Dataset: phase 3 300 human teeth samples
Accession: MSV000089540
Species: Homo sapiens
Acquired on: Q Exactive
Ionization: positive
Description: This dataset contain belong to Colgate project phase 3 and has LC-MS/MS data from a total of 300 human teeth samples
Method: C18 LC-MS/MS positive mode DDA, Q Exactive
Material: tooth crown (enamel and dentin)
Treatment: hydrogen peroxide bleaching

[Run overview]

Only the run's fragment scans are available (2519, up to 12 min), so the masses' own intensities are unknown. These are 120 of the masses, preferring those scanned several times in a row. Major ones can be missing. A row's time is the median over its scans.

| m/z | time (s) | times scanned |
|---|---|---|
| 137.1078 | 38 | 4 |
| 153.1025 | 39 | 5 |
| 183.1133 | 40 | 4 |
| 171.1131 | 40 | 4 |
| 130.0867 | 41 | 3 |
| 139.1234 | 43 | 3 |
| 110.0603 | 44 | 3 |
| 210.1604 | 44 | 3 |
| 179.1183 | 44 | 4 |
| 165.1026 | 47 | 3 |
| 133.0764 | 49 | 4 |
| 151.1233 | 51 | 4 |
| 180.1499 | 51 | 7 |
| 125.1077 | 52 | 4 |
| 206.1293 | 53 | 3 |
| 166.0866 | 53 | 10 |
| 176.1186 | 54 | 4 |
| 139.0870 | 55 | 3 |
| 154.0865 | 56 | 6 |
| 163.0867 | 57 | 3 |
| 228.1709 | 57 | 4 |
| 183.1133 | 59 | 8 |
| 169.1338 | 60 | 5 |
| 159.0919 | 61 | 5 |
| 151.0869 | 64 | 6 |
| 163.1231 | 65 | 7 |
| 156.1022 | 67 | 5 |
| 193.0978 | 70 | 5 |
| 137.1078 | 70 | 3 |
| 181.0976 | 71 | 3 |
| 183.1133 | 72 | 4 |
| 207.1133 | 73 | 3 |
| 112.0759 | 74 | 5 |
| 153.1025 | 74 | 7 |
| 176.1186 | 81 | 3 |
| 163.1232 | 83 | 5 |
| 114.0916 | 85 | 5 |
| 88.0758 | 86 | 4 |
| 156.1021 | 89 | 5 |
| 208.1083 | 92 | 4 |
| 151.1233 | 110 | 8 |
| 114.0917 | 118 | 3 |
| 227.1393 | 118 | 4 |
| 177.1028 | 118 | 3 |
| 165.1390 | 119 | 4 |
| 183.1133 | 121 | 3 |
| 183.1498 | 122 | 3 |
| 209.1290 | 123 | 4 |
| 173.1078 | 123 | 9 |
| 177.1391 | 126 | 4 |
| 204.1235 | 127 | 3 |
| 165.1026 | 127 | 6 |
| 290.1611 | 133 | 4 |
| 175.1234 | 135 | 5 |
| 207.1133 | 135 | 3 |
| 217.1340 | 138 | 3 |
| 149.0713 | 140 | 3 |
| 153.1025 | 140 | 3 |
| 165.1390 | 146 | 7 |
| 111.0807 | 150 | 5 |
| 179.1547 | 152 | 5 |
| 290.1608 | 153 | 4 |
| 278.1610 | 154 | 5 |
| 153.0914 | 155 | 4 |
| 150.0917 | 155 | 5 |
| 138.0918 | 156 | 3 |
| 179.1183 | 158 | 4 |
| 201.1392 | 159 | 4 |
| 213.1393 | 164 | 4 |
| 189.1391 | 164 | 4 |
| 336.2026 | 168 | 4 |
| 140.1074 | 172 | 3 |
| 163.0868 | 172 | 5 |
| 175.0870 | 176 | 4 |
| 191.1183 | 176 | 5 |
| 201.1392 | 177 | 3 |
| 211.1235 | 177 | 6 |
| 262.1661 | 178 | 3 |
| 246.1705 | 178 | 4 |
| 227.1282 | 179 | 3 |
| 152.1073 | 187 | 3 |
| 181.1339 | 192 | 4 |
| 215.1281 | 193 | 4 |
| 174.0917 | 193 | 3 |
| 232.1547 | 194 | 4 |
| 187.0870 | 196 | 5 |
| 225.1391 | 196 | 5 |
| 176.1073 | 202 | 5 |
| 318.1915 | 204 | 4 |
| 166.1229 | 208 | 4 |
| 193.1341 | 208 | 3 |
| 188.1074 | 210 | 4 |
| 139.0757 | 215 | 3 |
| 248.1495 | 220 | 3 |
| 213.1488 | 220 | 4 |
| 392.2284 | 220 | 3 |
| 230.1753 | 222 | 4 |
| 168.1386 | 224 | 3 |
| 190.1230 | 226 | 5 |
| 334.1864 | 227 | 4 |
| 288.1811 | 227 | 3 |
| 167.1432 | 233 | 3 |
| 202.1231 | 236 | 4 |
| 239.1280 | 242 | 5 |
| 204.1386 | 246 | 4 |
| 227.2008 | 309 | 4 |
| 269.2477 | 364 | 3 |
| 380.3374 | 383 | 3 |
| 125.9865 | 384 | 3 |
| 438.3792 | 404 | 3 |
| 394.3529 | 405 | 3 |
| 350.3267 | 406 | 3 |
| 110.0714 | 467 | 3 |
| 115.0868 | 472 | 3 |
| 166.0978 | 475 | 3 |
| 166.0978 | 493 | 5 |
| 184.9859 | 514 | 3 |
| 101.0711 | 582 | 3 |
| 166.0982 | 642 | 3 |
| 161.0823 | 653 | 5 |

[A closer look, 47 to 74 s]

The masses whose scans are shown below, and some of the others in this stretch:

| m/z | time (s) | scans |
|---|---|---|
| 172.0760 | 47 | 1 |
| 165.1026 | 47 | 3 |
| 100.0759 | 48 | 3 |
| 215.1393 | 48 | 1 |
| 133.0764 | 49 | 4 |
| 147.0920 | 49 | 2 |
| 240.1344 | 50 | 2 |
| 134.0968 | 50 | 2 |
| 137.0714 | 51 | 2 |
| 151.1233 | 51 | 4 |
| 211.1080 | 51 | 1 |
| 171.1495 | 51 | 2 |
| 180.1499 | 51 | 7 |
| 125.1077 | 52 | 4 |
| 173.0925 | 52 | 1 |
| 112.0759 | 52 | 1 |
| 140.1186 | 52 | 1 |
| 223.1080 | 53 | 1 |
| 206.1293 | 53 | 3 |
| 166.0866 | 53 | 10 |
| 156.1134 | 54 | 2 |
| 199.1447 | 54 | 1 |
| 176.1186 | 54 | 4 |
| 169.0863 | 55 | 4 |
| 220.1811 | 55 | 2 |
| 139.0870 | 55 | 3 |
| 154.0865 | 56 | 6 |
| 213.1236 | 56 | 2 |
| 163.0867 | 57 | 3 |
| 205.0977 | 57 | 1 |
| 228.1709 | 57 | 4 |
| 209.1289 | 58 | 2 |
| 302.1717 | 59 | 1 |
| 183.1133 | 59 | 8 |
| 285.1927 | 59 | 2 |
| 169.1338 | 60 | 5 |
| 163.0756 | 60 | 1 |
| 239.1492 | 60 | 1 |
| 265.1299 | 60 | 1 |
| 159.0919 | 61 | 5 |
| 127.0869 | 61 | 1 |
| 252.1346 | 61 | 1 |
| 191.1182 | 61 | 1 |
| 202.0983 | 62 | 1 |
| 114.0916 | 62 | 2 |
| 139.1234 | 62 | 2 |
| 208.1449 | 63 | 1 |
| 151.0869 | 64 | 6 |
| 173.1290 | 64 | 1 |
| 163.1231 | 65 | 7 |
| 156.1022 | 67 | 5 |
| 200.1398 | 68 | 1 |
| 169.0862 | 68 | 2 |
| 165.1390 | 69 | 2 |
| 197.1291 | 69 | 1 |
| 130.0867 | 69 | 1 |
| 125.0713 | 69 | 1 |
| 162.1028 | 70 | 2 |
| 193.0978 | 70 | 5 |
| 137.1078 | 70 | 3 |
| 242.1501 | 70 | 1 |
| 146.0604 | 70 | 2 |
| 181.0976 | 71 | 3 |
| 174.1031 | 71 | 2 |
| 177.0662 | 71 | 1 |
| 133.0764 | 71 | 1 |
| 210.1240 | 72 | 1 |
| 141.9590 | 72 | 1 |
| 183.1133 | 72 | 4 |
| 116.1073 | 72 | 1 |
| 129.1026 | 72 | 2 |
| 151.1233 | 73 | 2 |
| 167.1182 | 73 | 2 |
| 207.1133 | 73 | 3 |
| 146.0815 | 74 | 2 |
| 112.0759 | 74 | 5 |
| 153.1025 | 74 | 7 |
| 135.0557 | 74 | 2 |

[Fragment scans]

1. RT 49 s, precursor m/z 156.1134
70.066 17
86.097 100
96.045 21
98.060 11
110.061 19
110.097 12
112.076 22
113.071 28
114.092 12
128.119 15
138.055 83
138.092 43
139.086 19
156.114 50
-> Ion C7H14N3O+, likely [M+H]+ of C7H13N3O; structure open. Estimated probability 0.86.
Chance of each structure for C7H13N3O [M+H]+:
2-amino-4-(2-methylpropyl)-1,4-dihydroimidazol-5-one, CC(C)CC1N=C(N)NC1=O (6%)
2-amino-4-butyl-1,4-dihydroimidazol-5-one, CCCCC1N=C(N)NC1=O (5%)
2-amino-4,4-diethyl-1H-imidazol-5-one, CCC1(CC)N=C(N)NC1=O (4%)
none of these (85%)
Peak formulas, by exact mass:
70.066: C4H8N+ (C3H6N2O lost)
86.097: C5H12N+ (C2H2N2O lost)
96.045: C5H6NO+ (C2H8N2 lost)
98.060: C5H8NO+ (C2H6N2 lost)
110.061: C6H8NO+ (CH6N2 lost)
112.076: C6H10NO+ (CH4N2 lost)
113.071: C5H9N2O+ (C2H5N lost)
114.092: C6H12NO+ (CH2N2 lost)
128.119: C6H14N3+ (CO lost)
139.086: C7H11N2O+ (NH3 lost)
156.114: C7H14N3O+ (precursor)

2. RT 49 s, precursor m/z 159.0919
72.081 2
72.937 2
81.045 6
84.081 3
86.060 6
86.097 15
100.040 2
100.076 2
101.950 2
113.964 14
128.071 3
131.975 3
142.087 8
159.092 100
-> Ion formula probably C10H11N2+. This scan alone may not settle the call.

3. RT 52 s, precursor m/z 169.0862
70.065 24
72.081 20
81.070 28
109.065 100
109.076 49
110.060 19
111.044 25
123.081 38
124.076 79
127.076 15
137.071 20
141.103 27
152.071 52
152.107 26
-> Mass differences fit C2H2O to 127.076, CH2O2 to 123.081, C2H4O2 to 109.065. Fragments with one fitting formula: 137.071 C7H9N2O+, 127.076 C7H11O2+, 124.076 C7H10NO+, 123.081 C8H11O+, 111.044 C6H7O2+, 110.060 C6H8NO+, 109.076 C6H9N2+, 109.065 C7H9O+, 81.070 C6H9+.

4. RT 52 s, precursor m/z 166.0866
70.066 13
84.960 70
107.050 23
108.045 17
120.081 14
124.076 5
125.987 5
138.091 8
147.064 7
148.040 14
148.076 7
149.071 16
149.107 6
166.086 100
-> Composition C9H12NO2+; not identified further. May be an in-source fragment.

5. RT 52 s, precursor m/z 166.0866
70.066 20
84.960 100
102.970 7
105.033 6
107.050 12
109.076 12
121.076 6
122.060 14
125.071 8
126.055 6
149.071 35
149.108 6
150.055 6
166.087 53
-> Composition C9H12NO2+; not identified further. May be an in-source fragment. Some main peaks are unassigned, so the spectrum may be mixed.

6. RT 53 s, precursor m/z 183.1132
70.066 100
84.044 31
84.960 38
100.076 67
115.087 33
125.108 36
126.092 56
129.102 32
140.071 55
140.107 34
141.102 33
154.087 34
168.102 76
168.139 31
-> Ion formula probably C9H15N2O2+. Estimated probability 0.52.
Peak formulas, by exact mass:
70.066: C4H8N+
84.044: C4H6NO+ (C5H9NO lost)
100.076: C5H10NO+ (C4H5NO lost)
115.087: C5H11N2O+ (C4H4O lost)
125.108: C7H13N2+ (C2H2O2 lost)
126.092: C7H12NO+ (C2H3NO lost)
129.102: C6H13N2O+ (C3H2O lost)
140.071: C7H10NO2+ (C2H5N lost)
140.107: C8H14NO+ (HNCO lost)
141.102: C7H13N2O+ (C2H2O lost)
154.087: C8H12NO2+ (CH3N lost)

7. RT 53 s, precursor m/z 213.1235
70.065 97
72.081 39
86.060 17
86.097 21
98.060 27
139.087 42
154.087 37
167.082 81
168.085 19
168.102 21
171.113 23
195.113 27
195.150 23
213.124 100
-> Ion C10H17N2O3+, likely [M+H]+ of C10H16N2O3; structure open. Estimated probability 0.97.
Peak formulas, by exact mass:
70.065: C4H8N+
72.081: C4H10N+
86.060: C4H8NO+
86.097: C5H12N+
98.060: C5H8NO+
139.087: C7H11N2O+ (C3H6O2 lost)
154.087: C8H12NO2+ (C2H5NO lost)
167.082: C8H11N2O2+ (C2H6O lost)
168.102: C9H14NO2+ (CH3NO lost)
171.113: C8H15N2O2+ (C2H2O lost)
195.113: C10H15N2O2+ (H2O lost)
213.124: C10H17N2O3+ (precursor)

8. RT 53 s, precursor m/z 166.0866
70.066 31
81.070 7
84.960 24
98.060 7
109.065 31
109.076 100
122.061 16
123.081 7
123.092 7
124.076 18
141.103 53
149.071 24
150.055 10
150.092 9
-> Ion formula probably C9H12NO2+. May be an in-source fragment. Some main peaks are unassigned, so the spectrum may be mixed.

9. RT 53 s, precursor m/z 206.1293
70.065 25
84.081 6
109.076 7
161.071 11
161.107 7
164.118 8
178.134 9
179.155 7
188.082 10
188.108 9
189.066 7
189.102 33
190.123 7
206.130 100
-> Ion formula probably C11H16N3O+. Estimated probability 0.75.
Peak formulas, by exact mass:
70.065: C4H8N+
84.081: C5H10N+
109.076: C6H9N2+ (C5H7NO lost)
161.071: C9H9N2O+ (C2H7N lost)
161.107: C10H13N2+ (CH3NO lost)
164.118: C9H14N3+ (C2H2O lost)
178.134: C10H16N3+ (CO lost)
189.102: C11H13N2O+ (NH3 lost)
206.130: C11H16N3O+ (precursor)

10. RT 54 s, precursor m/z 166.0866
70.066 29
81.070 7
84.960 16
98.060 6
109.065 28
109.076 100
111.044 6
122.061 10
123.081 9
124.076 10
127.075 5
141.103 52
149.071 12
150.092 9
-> Ion formula probably C9H12NO2+. May be an in-source fragment. Some main peaks are unassigned, so the spectrum may be mixed.

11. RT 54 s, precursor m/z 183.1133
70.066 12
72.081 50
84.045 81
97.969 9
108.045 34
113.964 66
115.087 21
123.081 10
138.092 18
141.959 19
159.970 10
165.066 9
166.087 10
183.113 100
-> Composition C9H15N2O2+; not identified further. This scan alone may not settle the call. Estimated probability 0.97.
Peak formulas, by exact mass:
70.066: C4H8N+
72.081: C4H10N+
84.045: C4H6NO+ (C5H9NO lost)
108.045: C6H6NO+ (C3H9NO lost)
115.087: C5H11N2O+ (C4H4O lost)
123.081: C8H11O+ (CH4N2O lost)
138.092: C8H12NO+ (CH3NO lost)
166.087: C9H12NO2+ (NH3 lost)
183.113: C9H15N2O2+ (precursor)

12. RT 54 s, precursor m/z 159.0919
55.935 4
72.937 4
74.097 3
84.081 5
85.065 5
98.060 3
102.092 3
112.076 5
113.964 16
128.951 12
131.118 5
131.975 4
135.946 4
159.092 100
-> Ion formula probably C10H11N2+. This scan alone may not settle the call.

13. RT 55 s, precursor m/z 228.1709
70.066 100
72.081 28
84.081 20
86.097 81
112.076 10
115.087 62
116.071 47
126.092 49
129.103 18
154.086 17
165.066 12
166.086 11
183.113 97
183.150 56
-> Composition C11H22N3O2+; not identified further. Estimated probability 0.97.
Peak formulas, by exact mass:
70.066: C4H8N+
72.081: C4H10N+
84.081: C5H10N+
86.097: C5H12N+
112.076: C6H10NO+
115.087: C5H11N2O+
116.071: C5H10NO2+
126.092: C7H12NO+
129.103: C6H13N2O+ (C5H9NO lost)
154.086: C8H12NO2+ (C3H10N2 lost)
183.113: C9H15N2O2+ (C2H7N lost)
183.150: C10H19N2O+ (CH3NO lost)

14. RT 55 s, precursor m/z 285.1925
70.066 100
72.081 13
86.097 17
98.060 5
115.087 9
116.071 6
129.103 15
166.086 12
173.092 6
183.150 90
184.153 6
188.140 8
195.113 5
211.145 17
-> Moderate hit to Melanostatin, CC(C)CC(NC(=O)C1CCCN1)C(=O)NCC(N)=O; C13H24N4O3 as [M+H]+. The formula is firmer than the structure.
Peak formulas, by exact mass:
70.066: C4H8N+
86.097: C5H12N+
183.150: C10H19N2O+
188.140: C8H18N3O2+ (C5H7NO lost)
211.145: C11H19N2O2+ (C2H6N2O lost)

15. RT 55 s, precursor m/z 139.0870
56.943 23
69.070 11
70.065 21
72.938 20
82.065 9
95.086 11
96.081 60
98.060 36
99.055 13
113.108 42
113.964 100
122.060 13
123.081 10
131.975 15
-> Comes out with scan 1, and the two masses fit one molecule, C7H13N3O, as [M+H]+ there and [M+H-NH3]+ here. That would make the ion C7H11N2O+.

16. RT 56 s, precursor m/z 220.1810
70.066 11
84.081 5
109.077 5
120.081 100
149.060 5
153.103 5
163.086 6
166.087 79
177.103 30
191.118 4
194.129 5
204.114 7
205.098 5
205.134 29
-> Ion formula probably C13H22N3+. Some main peaks are unassigned, so the spectrum may be mixed.

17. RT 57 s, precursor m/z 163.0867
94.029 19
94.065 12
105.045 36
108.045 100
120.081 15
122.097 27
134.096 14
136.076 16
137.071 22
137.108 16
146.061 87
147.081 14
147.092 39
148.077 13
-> Composition C9H11N2O+; not identified further. Estimated probability 0.95.
Peak formulas, by exact mass:
94.029: C5H4NO+ (C4H7N lost)
94.065: C6H8N+ (C3H3NO lost)
105.045: C6H5N2+ (C3H6O lost)
108.045: C6H6NO+ (C3H5N lost)
120.081: C8H10N+ (HNCO lost)
136.076: C8H10NO+ (HCN lost)
137.071: C7H9N2O+ (C2H2 lost)
146.061: C9H8NO+ (NH3 lost)

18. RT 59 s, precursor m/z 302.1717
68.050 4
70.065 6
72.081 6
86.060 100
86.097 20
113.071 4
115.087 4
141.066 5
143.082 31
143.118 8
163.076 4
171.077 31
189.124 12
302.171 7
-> Ion C13H24N3O5+, likely [M+H]+ of C13H23N3O5; structure open. Estimated probability 0.98.
Chance of each structure for C13H23N3O5 [M+H]+:
CC(C)CC(NC(=O)CNC(=O)C1CC(O)CN1)C(=O)O (in silico) (10%)
CCC(C)C(NC(=O)CNC(=O)C1CC(O)CN1)C(=O)O (in silico) (6%)
none of these (84%)
Peak formulas, by exact mass:
70.065: C4H8N+
72.081: C4H10N+
86.060: C4H8NO+
86.097: C5H12N+
115.087: C5H11N2O+
141.066: C6H9N2O2+
143.082: C6H11N2O2+
143.118: C7H15N2O+
171.077: C7H11N2O3+
189.124: C8H17N2O3+
302.171: C13H24N3O5+ (precursor)

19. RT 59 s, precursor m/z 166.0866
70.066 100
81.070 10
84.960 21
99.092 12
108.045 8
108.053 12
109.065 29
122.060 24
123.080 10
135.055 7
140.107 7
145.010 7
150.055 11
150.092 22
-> Composition C9H12NO2+; not identified further. Estimated probability 0.99.
Peak formulas, by exact mass:
70.066: C4H8N+ (C5H4O2 lost)
81.070: C6H9+ (C3H3NO2 lost)
108.045: C6H6NO+ (C3H6O lost)
109.065: C7H9O+ (C2H3NO lost)
122.060: C7H8NO+ (C2H4O lost)
123.080: C8H11O+ (HNCO lost)
150.055: C8H8NO2+ (CH4 lost)

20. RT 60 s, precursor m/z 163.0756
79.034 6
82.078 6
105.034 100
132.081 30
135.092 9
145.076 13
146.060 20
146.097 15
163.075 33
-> Composition C10H11O2+; not identified further. May be an in-source fragment. Estimated probability 1.00.
Peak formulas, by exact mass:
105.034: C7H5O+ (C3H6O lost)
163.075: C10H11O2+ (precursor)

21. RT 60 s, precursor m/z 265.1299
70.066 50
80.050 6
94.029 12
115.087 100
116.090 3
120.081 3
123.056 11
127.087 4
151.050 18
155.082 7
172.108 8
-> Ion C12H17N4O3+, likely [M+H]+ of C12H16N4O3; structure open. Estimated probability 0.97. Likely class: Carboxylic acids and derivatives.
Peak formulas, by exact mass:
70.066: C4H8N+
80.050: C5H6N+
94.029: C5H4NO+
115.087: C5H11N2O+
123.056: C6H7N2O+
151.050: C7H7N2O2+
155.082: C7H11N2O2+
172.108: C7H14N3O2+ (C5H3NO lost)

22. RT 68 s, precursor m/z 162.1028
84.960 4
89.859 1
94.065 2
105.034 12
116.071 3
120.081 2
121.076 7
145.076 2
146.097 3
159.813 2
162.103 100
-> Ion formula probably C9H12N3+.

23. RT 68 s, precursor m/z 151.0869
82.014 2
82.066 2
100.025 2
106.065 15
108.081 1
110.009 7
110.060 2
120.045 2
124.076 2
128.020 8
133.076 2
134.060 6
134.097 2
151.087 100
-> Ion C8H11N2O+, likely [M+H]+ of C8H10N2O; structure open. Estimated probability 0.86.
Peak formulas, by exact mass:
82.066: C5H8N+ (C3H3NO lost)
106.065: C7H8N+ (CH3NO lost)
108.081: C7H10N+ (HNCO lost)
110.060: C6H8NO+ (C2H3N lost)
120.045: C7H6NO+ (CH5N lost)
124.076: C7H10NO+ (HCN lost)
133.076: C8H9N2+ (H2O lost)
134.060: C8H8NO+ (NH3 lost)
151.087: C8H11N2O+ (precursor)

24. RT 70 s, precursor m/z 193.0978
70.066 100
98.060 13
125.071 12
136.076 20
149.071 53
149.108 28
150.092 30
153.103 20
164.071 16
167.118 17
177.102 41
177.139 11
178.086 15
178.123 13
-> Ion formula probably C10H13N2O2+. This scan alone may not settle the call. Estimated probability 0.89.
Peak formulas, by exact mass:
70.066: C4H8N+
98.060: C5H8NO+ (C5H5NO lost)
125.071: C6H9N2O+ (C4H4O lost)
136.076: C8H10NO+ (C2H3NO lost)
149.071: C8H9N2O+ (C2H4O lost)
149.108: C9H13N2+ (CO2 lost)
150.092: C9H12NO+ (HNCO lost)
164.071: C9H10NO2+ (CH3N lost)

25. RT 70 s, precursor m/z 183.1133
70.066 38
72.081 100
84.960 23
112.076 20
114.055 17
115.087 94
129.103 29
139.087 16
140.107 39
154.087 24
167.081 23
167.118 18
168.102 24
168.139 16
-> Ion formula probably C9H15N2O2+. Estimated probability 0.74.
Peak formulas, by exact mass:
70.066: C4H8N+
72.081: C4H10N+
112.076: C6H10NO+ (C3H5NO lost)
114.055: C5H8NO2+ (C4H7N lost)
115.087: C5H11N2O+ (C4H4O lost)
129.103: C6H13N2O+ (C3H2O lost)
139.087: C7H11N2O+ (C2H4O lost)
140.107: C8H14NO+ (HNCO lost)
154.087: C8H12NO2+ (CH3N lost)
167.081: C8H11N2O2+ (CH4 lost)

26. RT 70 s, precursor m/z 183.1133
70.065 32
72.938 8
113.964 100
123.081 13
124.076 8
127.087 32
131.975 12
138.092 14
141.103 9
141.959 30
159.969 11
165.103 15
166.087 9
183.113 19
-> Composition C9H15N2O2+; not identified further. This scan alone may not settle the call. Some main peaks are unassigned, so the spectrum may be mixed.

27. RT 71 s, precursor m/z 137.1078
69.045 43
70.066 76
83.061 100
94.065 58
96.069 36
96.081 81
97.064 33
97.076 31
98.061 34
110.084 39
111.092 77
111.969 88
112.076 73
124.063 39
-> Ion formula probably C8H13N2+. Estimated probability 0.77.
Peak formulas, by exact mass:
69.045: C3H5N2+ (C5H8 lost)
70.066: C4H8N+ (C4H5N lost)
83.061: C4H7N2+ (C4H6 lost)
94.065: C6H8N+ (C2H5N lost)
96.081: C6H10N+ (C2H3N lost)
97.076: C5H9N2+ (C3H4 lost)
111.092: C6H11N2+ (C2H2 lost)

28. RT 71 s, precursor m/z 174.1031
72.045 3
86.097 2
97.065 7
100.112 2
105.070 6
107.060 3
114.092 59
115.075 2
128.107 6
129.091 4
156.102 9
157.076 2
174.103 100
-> Fragments with one fitting formula: 107.060 C6H7N2+, 105.070 C8H9+.

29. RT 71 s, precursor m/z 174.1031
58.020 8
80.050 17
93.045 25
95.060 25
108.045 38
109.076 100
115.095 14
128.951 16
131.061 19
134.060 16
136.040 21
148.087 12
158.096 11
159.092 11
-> Ion formula probably C10H12N3+. Estimated probability 0.55.
Peak formulas, by exact mass:
80.050: C5H6N+ (C5H6N2 lost)
93.045: C5H5N2+ (C5H7N lost)
95.060: C5H7N2+ (C5H5N lost)
109.076: C6H9N2+ (C4H3N lost)
131.061: C8H7N2+ (C2H5N lost)
148.087: C8H10N3+ (C2H2 lost)

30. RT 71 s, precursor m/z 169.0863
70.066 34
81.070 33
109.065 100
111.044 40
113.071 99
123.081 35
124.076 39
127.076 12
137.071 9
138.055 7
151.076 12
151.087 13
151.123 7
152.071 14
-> Mass differences fit H2O to 151.076, C2H2O to 127.076, CH2O2 to 123.081, C2H4O2 to 109.065. Fragments with one fitting formula: 138.055 C7H8NO2+, 137.071 C7H9N2O+, 127.076 C7H11O2+, 124.076 C7H10NO+, 123.081 C8H11O+, 113.071 C5H9N2O+, 111.044 C6H7O2+, 109.065 C7H9O+, 81.070 C6H9+.

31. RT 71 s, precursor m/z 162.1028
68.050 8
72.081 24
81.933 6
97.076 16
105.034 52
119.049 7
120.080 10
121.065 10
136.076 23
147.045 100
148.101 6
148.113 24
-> Composition C9H12N3+; not identified further. This scan alone may not settle the call. Some main peaks are unassigned, so the spectrum may be mixed.

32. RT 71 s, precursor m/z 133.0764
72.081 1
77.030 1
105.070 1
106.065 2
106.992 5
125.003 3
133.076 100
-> Ion formula probably C8H9N2+. This scan alone may not settle the call.

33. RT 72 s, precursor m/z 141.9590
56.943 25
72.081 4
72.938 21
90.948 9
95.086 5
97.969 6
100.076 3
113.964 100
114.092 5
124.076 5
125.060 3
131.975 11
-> Reads as iron adduct ion (FeC3H4NO2+). Estimated probability 0.97.

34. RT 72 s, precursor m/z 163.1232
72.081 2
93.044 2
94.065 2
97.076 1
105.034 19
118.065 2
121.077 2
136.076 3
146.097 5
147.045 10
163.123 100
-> Ion formula probably C10H15N2+. May be an in-source fragment.

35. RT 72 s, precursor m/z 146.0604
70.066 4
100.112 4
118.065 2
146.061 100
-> Composition C9H8NO+; not identified further.

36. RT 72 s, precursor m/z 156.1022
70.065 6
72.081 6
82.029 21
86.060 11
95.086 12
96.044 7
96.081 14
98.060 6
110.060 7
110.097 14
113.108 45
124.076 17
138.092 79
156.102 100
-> Ion C8H14NO2+, likely [M+H]+ of C8H13NO2; structure open. Estimated probability 0.83.
Peak formulas, by exact mass:
70.065: C4H8N+ (C4H6O2 lost)
72.081: C4H10N+ (C4H4O2 lost)
82.029: C4H4NO+ (C4H10O lost)
86.060: C4H8NO+ (C4H6O lost)
95.086: C7H11+ (CH3NO2 lost)
96.044: C5H6NO+ (C3H8O lost)
96.081: C6H10N+ (C2H4O2 lost)
98.060: C5H8NO+ (C3H6O lost)
110.060: C6H8NO+ (C2H6O lost)
110.097: C7H12N+ (CH2O2 lost)
124.076: C7H10NO+ (CH4O lost)
138.092: C8H12NO+ (H2O lost)
156.102: C8H14NO2+ (precursor)

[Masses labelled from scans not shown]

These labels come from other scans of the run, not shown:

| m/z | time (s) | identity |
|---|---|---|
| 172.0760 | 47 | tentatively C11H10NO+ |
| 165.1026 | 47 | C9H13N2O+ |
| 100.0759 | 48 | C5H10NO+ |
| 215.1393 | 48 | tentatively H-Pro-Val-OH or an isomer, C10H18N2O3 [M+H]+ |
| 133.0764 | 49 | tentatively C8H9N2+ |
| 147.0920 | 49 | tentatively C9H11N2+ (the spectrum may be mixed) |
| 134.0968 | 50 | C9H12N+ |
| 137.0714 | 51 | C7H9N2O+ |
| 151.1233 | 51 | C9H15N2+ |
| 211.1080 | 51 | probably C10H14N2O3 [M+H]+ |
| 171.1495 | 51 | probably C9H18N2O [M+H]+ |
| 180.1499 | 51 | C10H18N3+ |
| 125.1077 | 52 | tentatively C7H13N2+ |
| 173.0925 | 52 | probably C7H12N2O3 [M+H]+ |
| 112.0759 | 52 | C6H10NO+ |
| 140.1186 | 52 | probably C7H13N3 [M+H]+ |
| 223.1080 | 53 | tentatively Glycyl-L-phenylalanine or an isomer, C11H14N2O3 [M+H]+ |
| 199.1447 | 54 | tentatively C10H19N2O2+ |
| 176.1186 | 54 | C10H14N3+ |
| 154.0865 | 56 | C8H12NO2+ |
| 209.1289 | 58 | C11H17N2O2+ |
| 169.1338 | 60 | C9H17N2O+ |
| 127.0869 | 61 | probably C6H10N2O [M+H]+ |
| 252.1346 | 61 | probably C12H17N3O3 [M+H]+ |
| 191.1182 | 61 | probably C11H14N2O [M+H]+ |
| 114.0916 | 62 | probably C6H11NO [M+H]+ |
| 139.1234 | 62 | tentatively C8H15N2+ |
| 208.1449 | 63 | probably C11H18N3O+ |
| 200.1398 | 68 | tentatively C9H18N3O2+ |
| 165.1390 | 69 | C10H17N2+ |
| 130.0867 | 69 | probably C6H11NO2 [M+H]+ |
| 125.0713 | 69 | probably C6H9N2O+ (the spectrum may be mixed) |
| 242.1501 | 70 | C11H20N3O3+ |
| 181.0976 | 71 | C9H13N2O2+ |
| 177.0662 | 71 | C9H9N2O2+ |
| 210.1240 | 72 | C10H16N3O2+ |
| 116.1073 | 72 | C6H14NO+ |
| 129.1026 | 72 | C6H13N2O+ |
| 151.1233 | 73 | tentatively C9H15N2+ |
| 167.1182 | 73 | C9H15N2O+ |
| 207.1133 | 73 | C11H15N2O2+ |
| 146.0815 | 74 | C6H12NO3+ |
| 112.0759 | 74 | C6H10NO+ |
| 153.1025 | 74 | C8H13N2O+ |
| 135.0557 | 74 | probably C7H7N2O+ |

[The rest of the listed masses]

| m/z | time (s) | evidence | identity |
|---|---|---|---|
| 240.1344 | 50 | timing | probably [M+NH4]+ of the molecule that gives 223.1080 (tentatively Glycyl-L-phenylalanine or an isomer) |
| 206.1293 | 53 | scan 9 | tentatively C11H16N3O+ |
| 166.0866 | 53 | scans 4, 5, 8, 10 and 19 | probably C9H12NO2+ |
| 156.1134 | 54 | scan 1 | probably C7H13N3O [M+H]+ |
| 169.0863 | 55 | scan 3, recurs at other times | not assigned (perhaps background, or a peak's tail) |
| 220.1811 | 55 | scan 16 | tentatively C13H22N3+ (the spectrum may be mixed) |
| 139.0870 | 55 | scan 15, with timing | probably [M+H-NH3]+ of the molecule that gives 156.1134 (C7H13N3O) |
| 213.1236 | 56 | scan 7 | probably C10H16N2O3 [M+H]+ |
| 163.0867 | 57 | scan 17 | C9H11N2O+ |
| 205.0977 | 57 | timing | probably [M+H-H2O]+ of the molecule that gives 223.1080 (tentatively Glycyl-L-phenylalanine or an isomer) |
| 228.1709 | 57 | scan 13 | C11H22N3O2+ |
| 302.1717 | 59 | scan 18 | probably C13H23N3O5 [M+H]+ |
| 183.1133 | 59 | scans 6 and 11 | tentatively C9H15N2O2+ |
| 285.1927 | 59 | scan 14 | tentatively Melanostatin or an isomer, C13H24N4O3 [M+H]+ |
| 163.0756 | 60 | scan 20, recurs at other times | C10H11O2+ (perhaps background, or a peak's tail) |
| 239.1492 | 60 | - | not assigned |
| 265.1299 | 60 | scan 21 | probably C12H16N4O3 [M+H]+ |
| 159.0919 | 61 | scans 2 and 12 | tentatively C10H11N2+ |
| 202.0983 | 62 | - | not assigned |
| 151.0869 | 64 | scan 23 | probably C8H10N2O [M+H]+ |
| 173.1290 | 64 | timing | probably [M+NH4]+ of the molecule that gives 156.1022 (C8H13NO2) |
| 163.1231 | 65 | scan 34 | tentatively C10H15N2+ |
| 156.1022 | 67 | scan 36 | probably C8H13NO2 [M+H]+ |
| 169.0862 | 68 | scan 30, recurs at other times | not assigned (perhaps background, or a peak's tail) |
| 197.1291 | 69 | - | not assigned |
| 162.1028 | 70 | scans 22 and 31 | tentatively C9H12N3+ |
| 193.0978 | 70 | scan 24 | tentatively C10H13N2O2+ |
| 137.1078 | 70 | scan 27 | tentatively C8H13N2+ |
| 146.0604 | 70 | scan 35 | probably C9H8NO+ |
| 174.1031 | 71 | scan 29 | tentatively C10H12N3+ |
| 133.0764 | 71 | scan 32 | tentatively C8H9N2+ |
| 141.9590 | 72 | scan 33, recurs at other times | probably an iron adduct ion (perhaps background, or a peak's tail) |
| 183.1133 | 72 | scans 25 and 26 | tentatively C9H15N2O2+ |

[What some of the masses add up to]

- At 53 s, 3 masses probably come from one molecule, tentatively Glycyl-L-phenylalanine or an isomer (C11H14N2O3): 223.1080 [M+H]+, 240.1344 [M+NH4]+ and 205.0977 [M+H-H2O]+.
- At 54 s, 2 masses probably come from one molecule, C7H13N3O: 156.1134 [M+H]+ and 139.0870 [M+H-NH3]+.
- At 67 s, 2 masses probably come from one molecule, C8H13NO2: 156.1022 [M+H]+ and 173.1290 [M+NH4]+.